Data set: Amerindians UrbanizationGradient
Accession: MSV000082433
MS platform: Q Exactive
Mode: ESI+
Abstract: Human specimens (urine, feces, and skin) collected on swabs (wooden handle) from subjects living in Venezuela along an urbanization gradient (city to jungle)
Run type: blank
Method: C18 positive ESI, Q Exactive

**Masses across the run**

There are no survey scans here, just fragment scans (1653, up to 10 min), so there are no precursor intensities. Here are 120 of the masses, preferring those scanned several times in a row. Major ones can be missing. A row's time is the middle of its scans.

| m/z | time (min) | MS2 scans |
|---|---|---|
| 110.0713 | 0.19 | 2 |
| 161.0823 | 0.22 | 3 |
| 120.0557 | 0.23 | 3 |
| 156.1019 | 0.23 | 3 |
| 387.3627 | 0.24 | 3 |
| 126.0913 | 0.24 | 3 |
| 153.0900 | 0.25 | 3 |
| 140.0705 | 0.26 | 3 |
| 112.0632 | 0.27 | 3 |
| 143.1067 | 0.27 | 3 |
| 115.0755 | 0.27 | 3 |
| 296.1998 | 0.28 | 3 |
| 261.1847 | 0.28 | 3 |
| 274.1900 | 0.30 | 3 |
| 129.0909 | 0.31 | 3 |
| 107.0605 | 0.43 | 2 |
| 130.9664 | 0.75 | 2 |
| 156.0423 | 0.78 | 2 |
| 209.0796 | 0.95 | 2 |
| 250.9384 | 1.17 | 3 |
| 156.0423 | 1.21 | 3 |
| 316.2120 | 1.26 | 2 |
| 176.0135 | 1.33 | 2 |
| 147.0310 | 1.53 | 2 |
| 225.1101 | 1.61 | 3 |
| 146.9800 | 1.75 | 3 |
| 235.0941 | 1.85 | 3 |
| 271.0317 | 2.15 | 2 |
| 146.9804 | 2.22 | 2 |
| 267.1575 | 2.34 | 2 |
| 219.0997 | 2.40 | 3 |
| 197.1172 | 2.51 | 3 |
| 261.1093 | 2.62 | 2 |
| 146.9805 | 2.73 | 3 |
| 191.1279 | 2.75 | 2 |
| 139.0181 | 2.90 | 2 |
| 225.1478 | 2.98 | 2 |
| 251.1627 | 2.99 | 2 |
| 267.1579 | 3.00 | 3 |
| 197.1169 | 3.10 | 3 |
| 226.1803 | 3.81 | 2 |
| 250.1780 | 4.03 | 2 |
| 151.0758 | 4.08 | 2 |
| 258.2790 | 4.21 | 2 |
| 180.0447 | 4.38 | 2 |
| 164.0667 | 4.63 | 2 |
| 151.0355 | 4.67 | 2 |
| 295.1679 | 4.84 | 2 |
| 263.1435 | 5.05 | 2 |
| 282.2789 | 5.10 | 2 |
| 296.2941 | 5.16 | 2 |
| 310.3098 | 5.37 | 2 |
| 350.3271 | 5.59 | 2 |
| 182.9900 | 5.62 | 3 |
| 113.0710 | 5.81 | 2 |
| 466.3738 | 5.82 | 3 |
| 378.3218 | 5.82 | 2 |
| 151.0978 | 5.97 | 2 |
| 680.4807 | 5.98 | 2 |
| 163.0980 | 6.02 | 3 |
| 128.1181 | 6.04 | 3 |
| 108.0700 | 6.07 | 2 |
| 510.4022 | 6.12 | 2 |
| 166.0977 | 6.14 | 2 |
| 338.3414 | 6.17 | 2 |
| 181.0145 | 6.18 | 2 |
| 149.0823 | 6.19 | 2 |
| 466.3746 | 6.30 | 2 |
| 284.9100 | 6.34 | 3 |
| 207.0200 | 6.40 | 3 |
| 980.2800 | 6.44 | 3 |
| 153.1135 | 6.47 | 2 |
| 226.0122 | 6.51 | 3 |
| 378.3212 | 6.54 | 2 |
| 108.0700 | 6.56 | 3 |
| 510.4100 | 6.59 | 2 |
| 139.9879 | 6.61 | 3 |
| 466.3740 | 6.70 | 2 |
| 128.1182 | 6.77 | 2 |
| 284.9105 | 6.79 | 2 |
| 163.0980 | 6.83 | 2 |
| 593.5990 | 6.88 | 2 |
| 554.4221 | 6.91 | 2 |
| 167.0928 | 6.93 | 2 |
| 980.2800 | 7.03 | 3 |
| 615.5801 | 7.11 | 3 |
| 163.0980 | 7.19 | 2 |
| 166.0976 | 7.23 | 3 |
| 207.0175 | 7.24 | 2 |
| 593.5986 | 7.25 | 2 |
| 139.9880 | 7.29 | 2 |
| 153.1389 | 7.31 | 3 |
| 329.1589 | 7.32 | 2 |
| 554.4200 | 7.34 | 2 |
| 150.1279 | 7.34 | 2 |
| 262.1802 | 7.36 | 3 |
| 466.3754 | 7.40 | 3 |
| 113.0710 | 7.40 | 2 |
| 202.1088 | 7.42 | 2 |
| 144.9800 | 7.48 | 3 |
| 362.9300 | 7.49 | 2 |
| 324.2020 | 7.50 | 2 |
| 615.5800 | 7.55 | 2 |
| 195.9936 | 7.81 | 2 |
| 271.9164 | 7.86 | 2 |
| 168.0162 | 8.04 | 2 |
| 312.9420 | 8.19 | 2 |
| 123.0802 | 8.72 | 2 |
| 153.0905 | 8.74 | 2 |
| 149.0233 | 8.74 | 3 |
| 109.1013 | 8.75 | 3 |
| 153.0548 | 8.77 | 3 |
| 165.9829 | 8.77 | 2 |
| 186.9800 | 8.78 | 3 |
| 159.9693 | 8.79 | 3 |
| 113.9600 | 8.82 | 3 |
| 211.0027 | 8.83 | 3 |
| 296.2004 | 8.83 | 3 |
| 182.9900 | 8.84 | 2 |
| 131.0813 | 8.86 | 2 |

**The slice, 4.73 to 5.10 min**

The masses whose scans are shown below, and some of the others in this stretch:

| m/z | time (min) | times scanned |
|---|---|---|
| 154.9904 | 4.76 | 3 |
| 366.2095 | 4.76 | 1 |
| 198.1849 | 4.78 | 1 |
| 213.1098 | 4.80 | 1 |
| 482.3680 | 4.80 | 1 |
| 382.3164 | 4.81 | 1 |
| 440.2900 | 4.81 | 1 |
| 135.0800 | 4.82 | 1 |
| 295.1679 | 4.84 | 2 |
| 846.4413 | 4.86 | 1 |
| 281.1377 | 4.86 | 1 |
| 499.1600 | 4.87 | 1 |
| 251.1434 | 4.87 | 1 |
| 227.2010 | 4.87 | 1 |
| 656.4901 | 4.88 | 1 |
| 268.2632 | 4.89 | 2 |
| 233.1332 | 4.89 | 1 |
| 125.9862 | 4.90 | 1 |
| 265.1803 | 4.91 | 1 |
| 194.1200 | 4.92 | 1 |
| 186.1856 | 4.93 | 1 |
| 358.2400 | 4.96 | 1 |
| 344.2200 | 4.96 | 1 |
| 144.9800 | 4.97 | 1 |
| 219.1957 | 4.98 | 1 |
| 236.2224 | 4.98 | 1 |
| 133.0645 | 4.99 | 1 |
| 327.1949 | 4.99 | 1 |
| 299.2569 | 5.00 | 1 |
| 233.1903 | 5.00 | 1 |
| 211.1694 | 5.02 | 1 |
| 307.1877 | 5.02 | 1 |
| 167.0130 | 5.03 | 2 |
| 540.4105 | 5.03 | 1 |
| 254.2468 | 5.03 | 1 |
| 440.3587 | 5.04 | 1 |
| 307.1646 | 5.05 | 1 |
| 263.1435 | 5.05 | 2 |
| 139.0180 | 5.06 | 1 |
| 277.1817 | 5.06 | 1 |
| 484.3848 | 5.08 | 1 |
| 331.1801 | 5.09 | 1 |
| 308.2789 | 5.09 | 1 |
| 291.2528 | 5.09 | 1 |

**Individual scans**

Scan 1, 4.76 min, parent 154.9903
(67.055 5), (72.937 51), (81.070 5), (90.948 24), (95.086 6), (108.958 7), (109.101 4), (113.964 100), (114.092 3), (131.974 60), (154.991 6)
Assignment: Reads as inorganic or metal-containing ion. (p = 0.80)

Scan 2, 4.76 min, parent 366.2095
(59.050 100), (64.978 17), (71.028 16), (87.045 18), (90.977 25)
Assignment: The ion is C14H33NNaO8+. This ion alone may not settle the call. (p = 0.93).
Assigned peaks: 59.050 = C3H7O+ | 87.045 = C4H7O2+

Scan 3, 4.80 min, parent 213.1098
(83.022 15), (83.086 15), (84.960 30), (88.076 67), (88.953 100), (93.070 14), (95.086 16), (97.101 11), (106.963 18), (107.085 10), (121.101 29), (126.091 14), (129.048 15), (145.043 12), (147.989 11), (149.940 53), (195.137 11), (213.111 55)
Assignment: Tentative composition C9H18NaO4+. This spectrum alone may not be enough to confirm it. Much of the strong signal is not assigned to this ion.

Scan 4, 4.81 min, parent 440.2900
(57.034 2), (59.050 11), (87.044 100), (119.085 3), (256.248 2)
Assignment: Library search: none. Ranked ion formulas (unconfirmed): C26H38N3O3+, score 0.11. Small ions: 87.044 C4H7O2+, 59.050 C3H7O+.

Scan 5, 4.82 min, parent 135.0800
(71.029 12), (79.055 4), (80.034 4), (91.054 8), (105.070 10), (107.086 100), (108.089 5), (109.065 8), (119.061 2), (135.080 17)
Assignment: Ion C9H11O+, likely [M+H]+ of C9H10O; structure open. (p = 0.87). Likely class: Benzene and substituted derivatives.
Assigned peaks: 79.055 = C6H7+ (C3H4O lost) | 91.054 = C7H7+ (C2H4O lost) | 105.070 = C8H9+ (CH2O lost) | 107.086 = C8H11+ (CO lost) | 109.065 = C7H9O+ (C2H2 lost) | 135.080 = precursor
Structure candidates for C9H10O [M+H]+, most likely first: 3,4-Dimethylbenzaldehyde, Cc1ccc(C=O)cc1C (15%) | 2,4-Dimethylbenzaldehyde, Cc1ccc(C=O)c(C)c1 (7%) | 3,5-Dimethylbenzaldehyde, Cc1cc(C)cc(C=O)c1 (4%) | not listed (74%)

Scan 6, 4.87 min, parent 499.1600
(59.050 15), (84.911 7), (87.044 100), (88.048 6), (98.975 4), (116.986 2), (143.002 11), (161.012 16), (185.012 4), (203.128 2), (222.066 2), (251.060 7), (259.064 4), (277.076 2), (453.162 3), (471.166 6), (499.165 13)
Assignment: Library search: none. No formula scored well. Small ions: 87.044 C4H7O2+, 59.050 C3H7O+.

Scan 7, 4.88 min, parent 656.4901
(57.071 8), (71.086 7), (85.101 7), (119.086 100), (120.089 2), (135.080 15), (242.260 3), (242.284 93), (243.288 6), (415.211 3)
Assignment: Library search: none. Ranked ion formulas (unconfirmed): C40H66NO6+, score 0.72. If C40H66NO6+: peaks explained: 242.284 C16H36N+, 135.080 C9H11O+, 119.086 C9H11+, 85.101 C6H13+, 71.086 C5H11+, 57.071 C4H9+.

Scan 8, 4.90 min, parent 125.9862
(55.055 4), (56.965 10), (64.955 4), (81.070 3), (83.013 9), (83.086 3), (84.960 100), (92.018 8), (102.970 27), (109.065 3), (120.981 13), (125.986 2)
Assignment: Probably not a sample metabolite as such: calcium adduct ion, CaC3H4NO2+. (p = 0.65)

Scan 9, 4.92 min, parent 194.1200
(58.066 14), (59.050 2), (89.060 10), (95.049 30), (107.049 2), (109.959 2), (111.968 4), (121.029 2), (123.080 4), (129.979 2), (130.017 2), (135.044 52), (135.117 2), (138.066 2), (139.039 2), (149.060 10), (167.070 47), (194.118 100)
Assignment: Ion C11H16NO2+, likely [M+H]+ of C11H15NO2; structure open. (p = 0.87).
Assigned peaks: 58.066 = C3H8N+ (C8H8O2 lost) | 95.049 = C6H7O+ (C5H9NO lost) | 123.080 = C8H11O+ (C3H5NO lost) | 135.044 = C8H7O2+ (C3H9N lost) | 149.060 = C9H9O2+ (C2H7N lost) | 194.118 = precursor

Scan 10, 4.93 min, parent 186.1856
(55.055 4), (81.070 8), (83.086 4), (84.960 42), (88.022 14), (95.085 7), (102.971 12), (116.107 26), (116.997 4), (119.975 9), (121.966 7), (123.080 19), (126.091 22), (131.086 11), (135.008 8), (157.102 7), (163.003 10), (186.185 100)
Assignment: Ion C11H24NO+, likely [M+H]+ of C11H23NO; structure open. Much of the strong signal is not assigned to this ion.

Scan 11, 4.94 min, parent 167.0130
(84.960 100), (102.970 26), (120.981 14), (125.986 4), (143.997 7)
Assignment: Reads as inorganic or metal-containing ion. (p = 0.80)

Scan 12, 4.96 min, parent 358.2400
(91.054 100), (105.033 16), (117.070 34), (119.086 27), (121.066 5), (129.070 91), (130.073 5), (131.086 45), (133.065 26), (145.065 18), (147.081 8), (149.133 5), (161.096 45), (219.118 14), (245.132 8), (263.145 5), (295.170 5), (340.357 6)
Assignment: Ion C22H32NO3+, likely [M+NH4]+ of C22H28O3; structure open. (p = 0.86).
Assigned peaks: 91.054 = C7H7+ | 105.033 = C7H5O+ | 117.070 = C9H9+ | 119.086 = C9H11+ | 121.066 = C8H9O+ | 129.070 = C10H9+ | 131.086 = C10H11+ | 133.065 = C9H9O+ | 145.065 = C10H9O+ | 147.081 = C10H11O+ | 149.133 = C11H17+ | 161.096 = C11H13O+ (C11H19NO2 lost) | 245.132 = C19H17+ | 263.145 = C19H19O+ | 295.170 = C20H23O2+

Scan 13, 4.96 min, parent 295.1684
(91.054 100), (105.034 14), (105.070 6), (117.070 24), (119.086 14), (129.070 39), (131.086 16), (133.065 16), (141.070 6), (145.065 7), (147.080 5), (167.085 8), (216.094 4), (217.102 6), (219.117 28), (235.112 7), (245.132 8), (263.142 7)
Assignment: Tentative composition C20H23O2+. (p = 0.74).
Assigned peaks: 91.054 = C7H7+ | 105.034 = C7H5O+ (C13H18O lost) | 105.070 = C8H9+ (C12H14O2 lost) | 117.070 = C9H9+ (C11H14O2 lost) | 119.086 = C9H11+ (C11H12O2 lost) | 129.070 = C10H9+ (C10H14O2 lost) | 131.086 = C10H11+ (C10H12O2 lost) | 133.065 = C9H9O+ (C11H14O lost) | 141.070 = C11H9+ (C9H14O2 lost) | 145.065 = C10H9O+ (C10H14O lost) | 147.080 = C10H11O+ (C10H12O lost) | 167.085 = C13H11+ (C7H12O2 lost) | 217.102 = C17H13+ | 219.117 = C17H15+ (C3H8O2 lost) | 235.112 = C17H15O+ (C3H8O lost) | 245.132 = C19H17+ | 263.142 = C19H19O+ (CH4O lost)
Structure candidates for C20H22O2 [M+H]+, most likely first: uab-30, CC(=CC=CC(C)=CC(=O)O)C=C1CCCc2ccccc21 (10%) | not listed (90%)

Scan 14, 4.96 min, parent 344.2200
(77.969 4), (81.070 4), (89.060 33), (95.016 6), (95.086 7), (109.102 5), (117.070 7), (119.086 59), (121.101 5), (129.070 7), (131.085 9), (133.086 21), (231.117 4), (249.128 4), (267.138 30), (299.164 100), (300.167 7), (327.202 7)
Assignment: Tentative composition C21H30NO3+. (p = 0.69).
Assigned peaks: 81.070 = C6H9+ | 95.086 = C7H11+ | 109.102 = C8H13+ | 117.070 = C9H9+ | 119.086 = C9H11+ | 121.101 = C9H13+ | 129.070 = C10H9+ | 131.085 = C10H11+ | 249.128 = C18H17O+ | 267.138 = C18H19O2+ | 299.164 = C19H23O3+ (C2H7N lost)

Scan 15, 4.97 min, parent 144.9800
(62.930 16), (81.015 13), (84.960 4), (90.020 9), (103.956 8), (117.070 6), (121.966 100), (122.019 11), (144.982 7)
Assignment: Reads as inorganic or metal-containing ion. A better scan would help confirm this. (p = 0.78)

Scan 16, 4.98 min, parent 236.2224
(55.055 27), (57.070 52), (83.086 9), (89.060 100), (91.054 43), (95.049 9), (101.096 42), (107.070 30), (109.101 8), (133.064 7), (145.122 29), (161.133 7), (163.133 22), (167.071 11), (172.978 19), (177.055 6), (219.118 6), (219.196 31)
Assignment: Likely 1-[2-(2-butoxyethoxy)ethoxy]butane, CCCCOCCOCCOCCCC (C12H26O3, [M+NH4]+). (p = 0.74). Likely class: Organooxygen compounds.
Assigned peaks: 55.055 = C4H7+ | 57.070 = C4H9+ (piece *CCCC) | 83.086 = C6H11+ | 101.096 = C6H13O+ (piece *CCOCCCC) | 107.070 = C4H11O3+ (C8H19N lost) | 109.101 = C8H13+ | 163.133 = C8H19O3+ (piece *OCCOCCOCCCC) | 219.196 = C12H27O3+ (NH3 lost)
Structure candidates for C12H26O3 [M+NH4]+, most likely first: 1-[2-(2-butoxyethoxy)ethoxy]butane, CCCCOCCOCCOCCCC (74%) | not listed (26%)

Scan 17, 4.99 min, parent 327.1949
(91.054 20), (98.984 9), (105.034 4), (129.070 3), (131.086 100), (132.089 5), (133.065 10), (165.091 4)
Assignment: Tentative composition C21H27O3+. (p = 0.79).
Assigned peaks: 91.054 = C7H7+ | 105.034 = C7H5O+ | 131.086 = C10H11+ (C11H16O3 lost) | 133.065 = C9H9O+ (C12H18O2 lost)

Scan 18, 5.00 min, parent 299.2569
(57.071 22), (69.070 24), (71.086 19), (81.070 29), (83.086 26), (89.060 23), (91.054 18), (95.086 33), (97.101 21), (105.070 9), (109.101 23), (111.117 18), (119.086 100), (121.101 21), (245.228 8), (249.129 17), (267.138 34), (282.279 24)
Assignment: Tentative composition C18H35O3+. (p = 0.79).
Assigned peaks: 57.071 = C4H9+ | 69.070 = C5H9+ | 71.086 = C5H11+ | 81.070 = C6H9+ | 83.086 = C6H11+ | 91.054 = C7H7+ | 95.086 = C7H11+ | 97.101 = C7H13+ | 105.070 = C8H9+ | 109.101 = C8H13+ (C10H22O3 lost) | 111.117 = C8H15+ (C10H20O3 lost) | 119.086 = C9H11+ | 121.101 = C9H13+ | 245.228 = C18H29+ (3 H2O lost)

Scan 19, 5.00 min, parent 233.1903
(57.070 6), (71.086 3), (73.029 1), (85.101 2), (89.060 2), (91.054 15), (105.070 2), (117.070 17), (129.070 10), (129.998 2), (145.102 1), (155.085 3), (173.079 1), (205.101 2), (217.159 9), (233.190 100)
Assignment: [M+H]+ of C16H24O; best candidate, uncertain: p-Octylacetophenone, CCCCCCCCc1ccc(C(C)=O)cc1. (p = 0.53).
Assigned peaks: 57.070 = C4H9+ (C12H16O lost) | 71.086 = C5H11+ (C11H14O lost) | 85.101 = C6H13+ (C10H12O lost) | 91.054 = C7H7+ (C9H18O lost) | 105.070 = C8H9+ (C8H16O lost) | 117.070 = C9H9+ (C7H16O lost) | 145.102 = C11H13+ (C5H12O lost) | 217.159 = C15H21O+ (CH4 lost) | 233.190 = precursor
Structure candidates for C16H24O [M+H]+, most likely first: p-Octylacetophenone, CCCCCCCCc1ccc(C(C)=O)cc1 (53%) | not listed (47%)

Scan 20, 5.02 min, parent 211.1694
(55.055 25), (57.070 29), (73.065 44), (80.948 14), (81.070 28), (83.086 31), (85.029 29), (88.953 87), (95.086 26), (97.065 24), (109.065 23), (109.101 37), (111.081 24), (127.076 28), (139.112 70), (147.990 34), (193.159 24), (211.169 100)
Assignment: Ion C13H23O2+, likely [M+H]+ of C13H22O2; structure open. (p = 0.87).
Assigned peaks: 55.055 = C4H7+ (C9H16O2 lost) | 57.070 = C4H9+ (C9H14O2 lost) | 73.065 = C4H9O+ (C9H14O lost) | 81.070 = C6H9+ (C7H14O2 lost) | 83.086 = C6H11+ (C7H12O2 lost) | 85.029 = C4H5O2+ (C9H18 lost) | 95.086 = C7H11+ (C6H12O2 lost) | 97.065 = C6H9O+ (C7H14O lost) | 109.065 = C7H9O+ (C6H14O lost) | 109.101 = C8H13+ (C5H10O2 lost) | 111.081 = C7H11O+ (C6H12O lost) | 127.076 = C7H11O2+ (C6H12 lost) | 139.112 = C9H15O+ (C4H8O lost) | 193.159 = C13H21O+ (H2O lost) | 211.169 = precursor

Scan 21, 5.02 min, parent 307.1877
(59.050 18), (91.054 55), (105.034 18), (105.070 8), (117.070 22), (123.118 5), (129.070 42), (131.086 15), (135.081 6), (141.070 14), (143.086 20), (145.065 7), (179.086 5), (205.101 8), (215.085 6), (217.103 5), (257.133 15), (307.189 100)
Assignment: Tentative composition C16H28NaO4+. This ion alone may not settle the call. (p = 0.70).
Assigned peaks: 59.050 = C3H7O+ | 91.054 = C7H7+ | 105.034 = C7H5O+ | 105.070 = C8H9+ | 117.070 = C9H9+ | 123.118 = C9H15+ (C7H13NaO4 lost) | 129.070 = C10H9+ | 131.086 = C10H11+ | 135.081 = C9H11O+ | 141.070 = C11H9+ | 143.086 = C11H11+ | 145.065 = C10H9O+ | 307.189 = precursor

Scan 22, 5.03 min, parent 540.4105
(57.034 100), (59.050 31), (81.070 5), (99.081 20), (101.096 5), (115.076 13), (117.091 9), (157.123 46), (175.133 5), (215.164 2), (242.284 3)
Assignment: Ion C27H58NO9+, likely [M+NH4]+ of C27H54O9; structure open. (p = 0.89). Likely class: Organooxygen compounds.
Assigned peaks: 57.034 = C3H5O+ | 59.050 = C3H7O+ | 81.070 = C6H9+ | 99.081 = C6H11O+ | 101.096 = C6H13O+ | 115.076 = C6H11O2+ | 117.091 = C6H13O2+ | 157.123 = C9H17O2+ | 175.133 = C9H19O3+
Structure candidates for C27H54O9 [M+NH4]+, most likely first: C=CCOCC(C)OCC(C)OCC(C)OCC(C)OCC(C)OCC(C)OCC(C)OCC(C)O (in silico) (19%) | C=CCOC(C)COC(C)COC(C)COC(C)COC(C)COC(C)COC(C)COC(C)CO (in silico) (3%) | not listed (78%)

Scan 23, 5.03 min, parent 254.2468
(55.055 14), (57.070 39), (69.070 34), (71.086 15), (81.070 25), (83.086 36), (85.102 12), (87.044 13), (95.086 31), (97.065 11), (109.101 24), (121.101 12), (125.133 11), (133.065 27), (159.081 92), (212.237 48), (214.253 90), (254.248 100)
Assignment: Tentative composition C16H32NO+. This ion alone may not settle the call. (p = 0.60).
Assigned peaks: 55.055 = C4H7+ (C12H25NO lost) | 57.070 = C4H9+ (C12H23NO lost) | 69.070 = C5H9+ (C11H23NO lost) | 71.086 = C5H11+ (C11H21NO lost) | 81.070 = C6H9+ (C10H23NO lost) | 83.086 = C6H11+ (C10H21NO lost) | 85.102 = C6H13+ (C10H19NO lost) | 95.086 = C7H11+ (C9H21NO lost) | 97.065 = C6H9O+ (C10H23N lost) | 109.101 = C8H13+ (C8H19NO lost) | 121.101 = C9H13+ | 125.133 = C9H17+ (C7H15NO lost) | 212.237 = C14H30N+ (C2H2O lost) | 254.248 = precursor

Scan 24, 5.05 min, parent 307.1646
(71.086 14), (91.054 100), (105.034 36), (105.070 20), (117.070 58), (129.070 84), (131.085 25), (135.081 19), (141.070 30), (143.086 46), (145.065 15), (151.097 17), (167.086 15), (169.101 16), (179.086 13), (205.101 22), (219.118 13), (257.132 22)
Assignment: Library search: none. Ranked ion formulas (unconfirmed): C16H23N2O4+, score 0.29. Small ions: 169.101 C13H13+, 143.086 C11H11+, 141.070 C11H9+, 135.081 C9H11O+, 131.085 C10H11+, 129.070 C10H9+, 117.070 C9H9+, 105.070 C8H9+, 91.054 C7H7+, 71.086 C5H11+. Possible markers: 91.054 (benzyl or tropylium).

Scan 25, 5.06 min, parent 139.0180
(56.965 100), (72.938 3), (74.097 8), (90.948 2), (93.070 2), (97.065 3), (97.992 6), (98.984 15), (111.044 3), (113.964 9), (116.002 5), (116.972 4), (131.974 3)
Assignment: Reads as inorganic or metal-containing ion. (p = 0.80)

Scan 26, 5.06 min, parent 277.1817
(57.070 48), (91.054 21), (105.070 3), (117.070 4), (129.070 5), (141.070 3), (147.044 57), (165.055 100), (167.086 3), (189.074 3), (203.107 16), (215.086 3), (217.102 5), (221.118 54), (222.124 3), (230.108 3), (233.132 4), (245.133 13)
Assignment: Probably not a sample metabolite as such: calcium adduct ion, CaC14H30ONa+. (p = 0.50)

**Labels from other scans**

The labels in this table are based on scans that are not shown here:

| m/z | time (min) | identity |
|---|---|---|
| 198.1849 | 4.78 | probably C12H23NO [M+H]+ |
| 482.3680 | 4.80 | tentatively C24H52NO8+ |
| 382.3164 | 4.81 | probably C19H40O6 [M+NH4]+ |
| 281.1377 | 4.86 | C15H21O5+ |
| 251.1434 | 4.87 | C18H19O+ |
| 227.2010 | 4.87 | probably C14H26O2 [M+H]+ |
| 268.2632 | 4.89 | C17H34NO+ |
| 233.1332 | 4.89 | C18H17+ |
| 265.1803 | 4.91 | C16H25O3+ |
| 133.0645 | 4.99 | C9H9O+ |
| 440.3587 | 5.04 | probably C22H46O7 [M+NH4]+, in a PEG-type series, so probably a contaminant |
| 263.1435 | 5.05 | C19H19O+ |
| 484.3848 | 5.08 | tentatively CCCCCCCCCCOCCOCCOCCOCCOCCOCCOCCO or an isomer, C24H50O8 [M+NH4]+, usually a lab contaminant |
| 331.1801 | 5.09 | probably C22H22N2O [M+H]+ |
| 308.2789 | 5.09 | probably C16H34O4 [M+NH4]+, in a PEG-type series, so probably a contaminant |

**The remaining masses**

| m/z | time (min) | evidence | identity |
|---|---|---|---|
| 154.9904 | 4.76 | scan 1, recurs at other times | probably an inorganic or metal-containing ion (perhaps background, or a peak's tail) |
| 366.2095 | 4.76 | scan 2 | probably C14H33NNaO8+ |
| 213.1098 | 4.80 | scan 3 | tentatively C9H18NaO4+ (the spectrum may be mixed) |
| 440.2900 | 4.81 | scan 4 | not assigned |
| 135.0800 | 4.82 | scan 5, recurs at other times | probably C9H10O [M+H]+ (perhaps background, or a peak's tail) |
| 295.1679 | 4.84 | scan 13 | tentatively C20H23O2+ |
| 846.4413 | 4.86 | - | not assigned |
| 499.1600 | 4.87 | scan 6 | not assigned |
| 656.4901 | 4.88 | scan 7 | not assigned |
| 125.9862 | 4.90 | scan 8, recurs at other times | probably a calcium adduct ion (perhaps background, or a peak's tail) |
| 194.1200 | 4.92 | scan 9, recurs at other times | probably C11H15NO2 [M+H]+ (perhaps background, or a peak's tail) |
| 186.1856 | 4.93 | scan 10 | probably C11H23NO [M+H]+ (the spectrum may be mixed) |
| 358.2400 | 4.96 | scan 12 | probably C22H28O3 [M+NH4]+ |
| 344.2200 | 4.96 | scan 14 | tentatively C21H30NO3+ |
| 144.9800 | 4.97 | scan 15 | probably an inorganic or metal-containing ion |
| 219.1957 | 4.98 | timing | probably [M+H]+ of the molecule that gives 236.2224 (likely 1-[2-(2-butoxyethoxy)ethoxy]butane), usually a lab contaminant |
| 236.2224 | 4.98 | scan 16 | likely 1-[2-(2-butoxyethoxy)ethoxy]butane, C12H26O3 [M+NH4]+, usually a lab contaminant |
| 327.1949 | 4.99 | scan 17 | tentatively C21H27O3+ |
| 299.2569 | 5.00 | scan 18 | tentatively C18H35O3+ |
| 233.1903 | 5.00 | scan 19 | tentatively p-Octylacetophenone, C16H24O [M+H]+ |
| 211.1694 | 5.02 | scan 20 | probably C13H22O2 [M+H]+ |
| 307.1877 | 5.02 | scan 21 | tentatively C16H28NaO4+ |
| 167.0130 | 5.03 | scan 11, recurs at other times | probably an inorganic or metal-containing ion (perhaps background, or a peak's tail) |
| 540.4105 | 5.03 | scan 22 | probably C27H54O9 [M+NH4]+ |
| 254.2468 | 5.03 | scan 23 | tentatively C16H32NO+ |
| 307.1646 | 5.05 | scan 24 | not assigned |
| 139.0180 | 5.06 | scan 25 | probably an inorganic or metal-containing ion |
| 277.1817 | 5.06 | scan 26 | probably a calcium adduct ion |
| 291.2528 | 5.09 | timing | probably [M+H]+ of the molecule that gives 308.2789 (C16H34O4), in a PEG-type series, so probably a contaminant |

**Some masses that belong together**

- At 4.98 min, 2 masses probably come from one molecule, likely 1-[2-(2-butoxyethoxy)ethoxy]butane (C12H26O3), usually a lab contaminant: 236.2224 [M+NH4]+ and 219.1957 [M+H]+.
- At 5.09 min, 2 masses probably come from one molecule, C16H34O4, in a PEG-type series, so probably a contaminant: 308.2789 [M+NH4]+ and 291.2528 [M+H]+.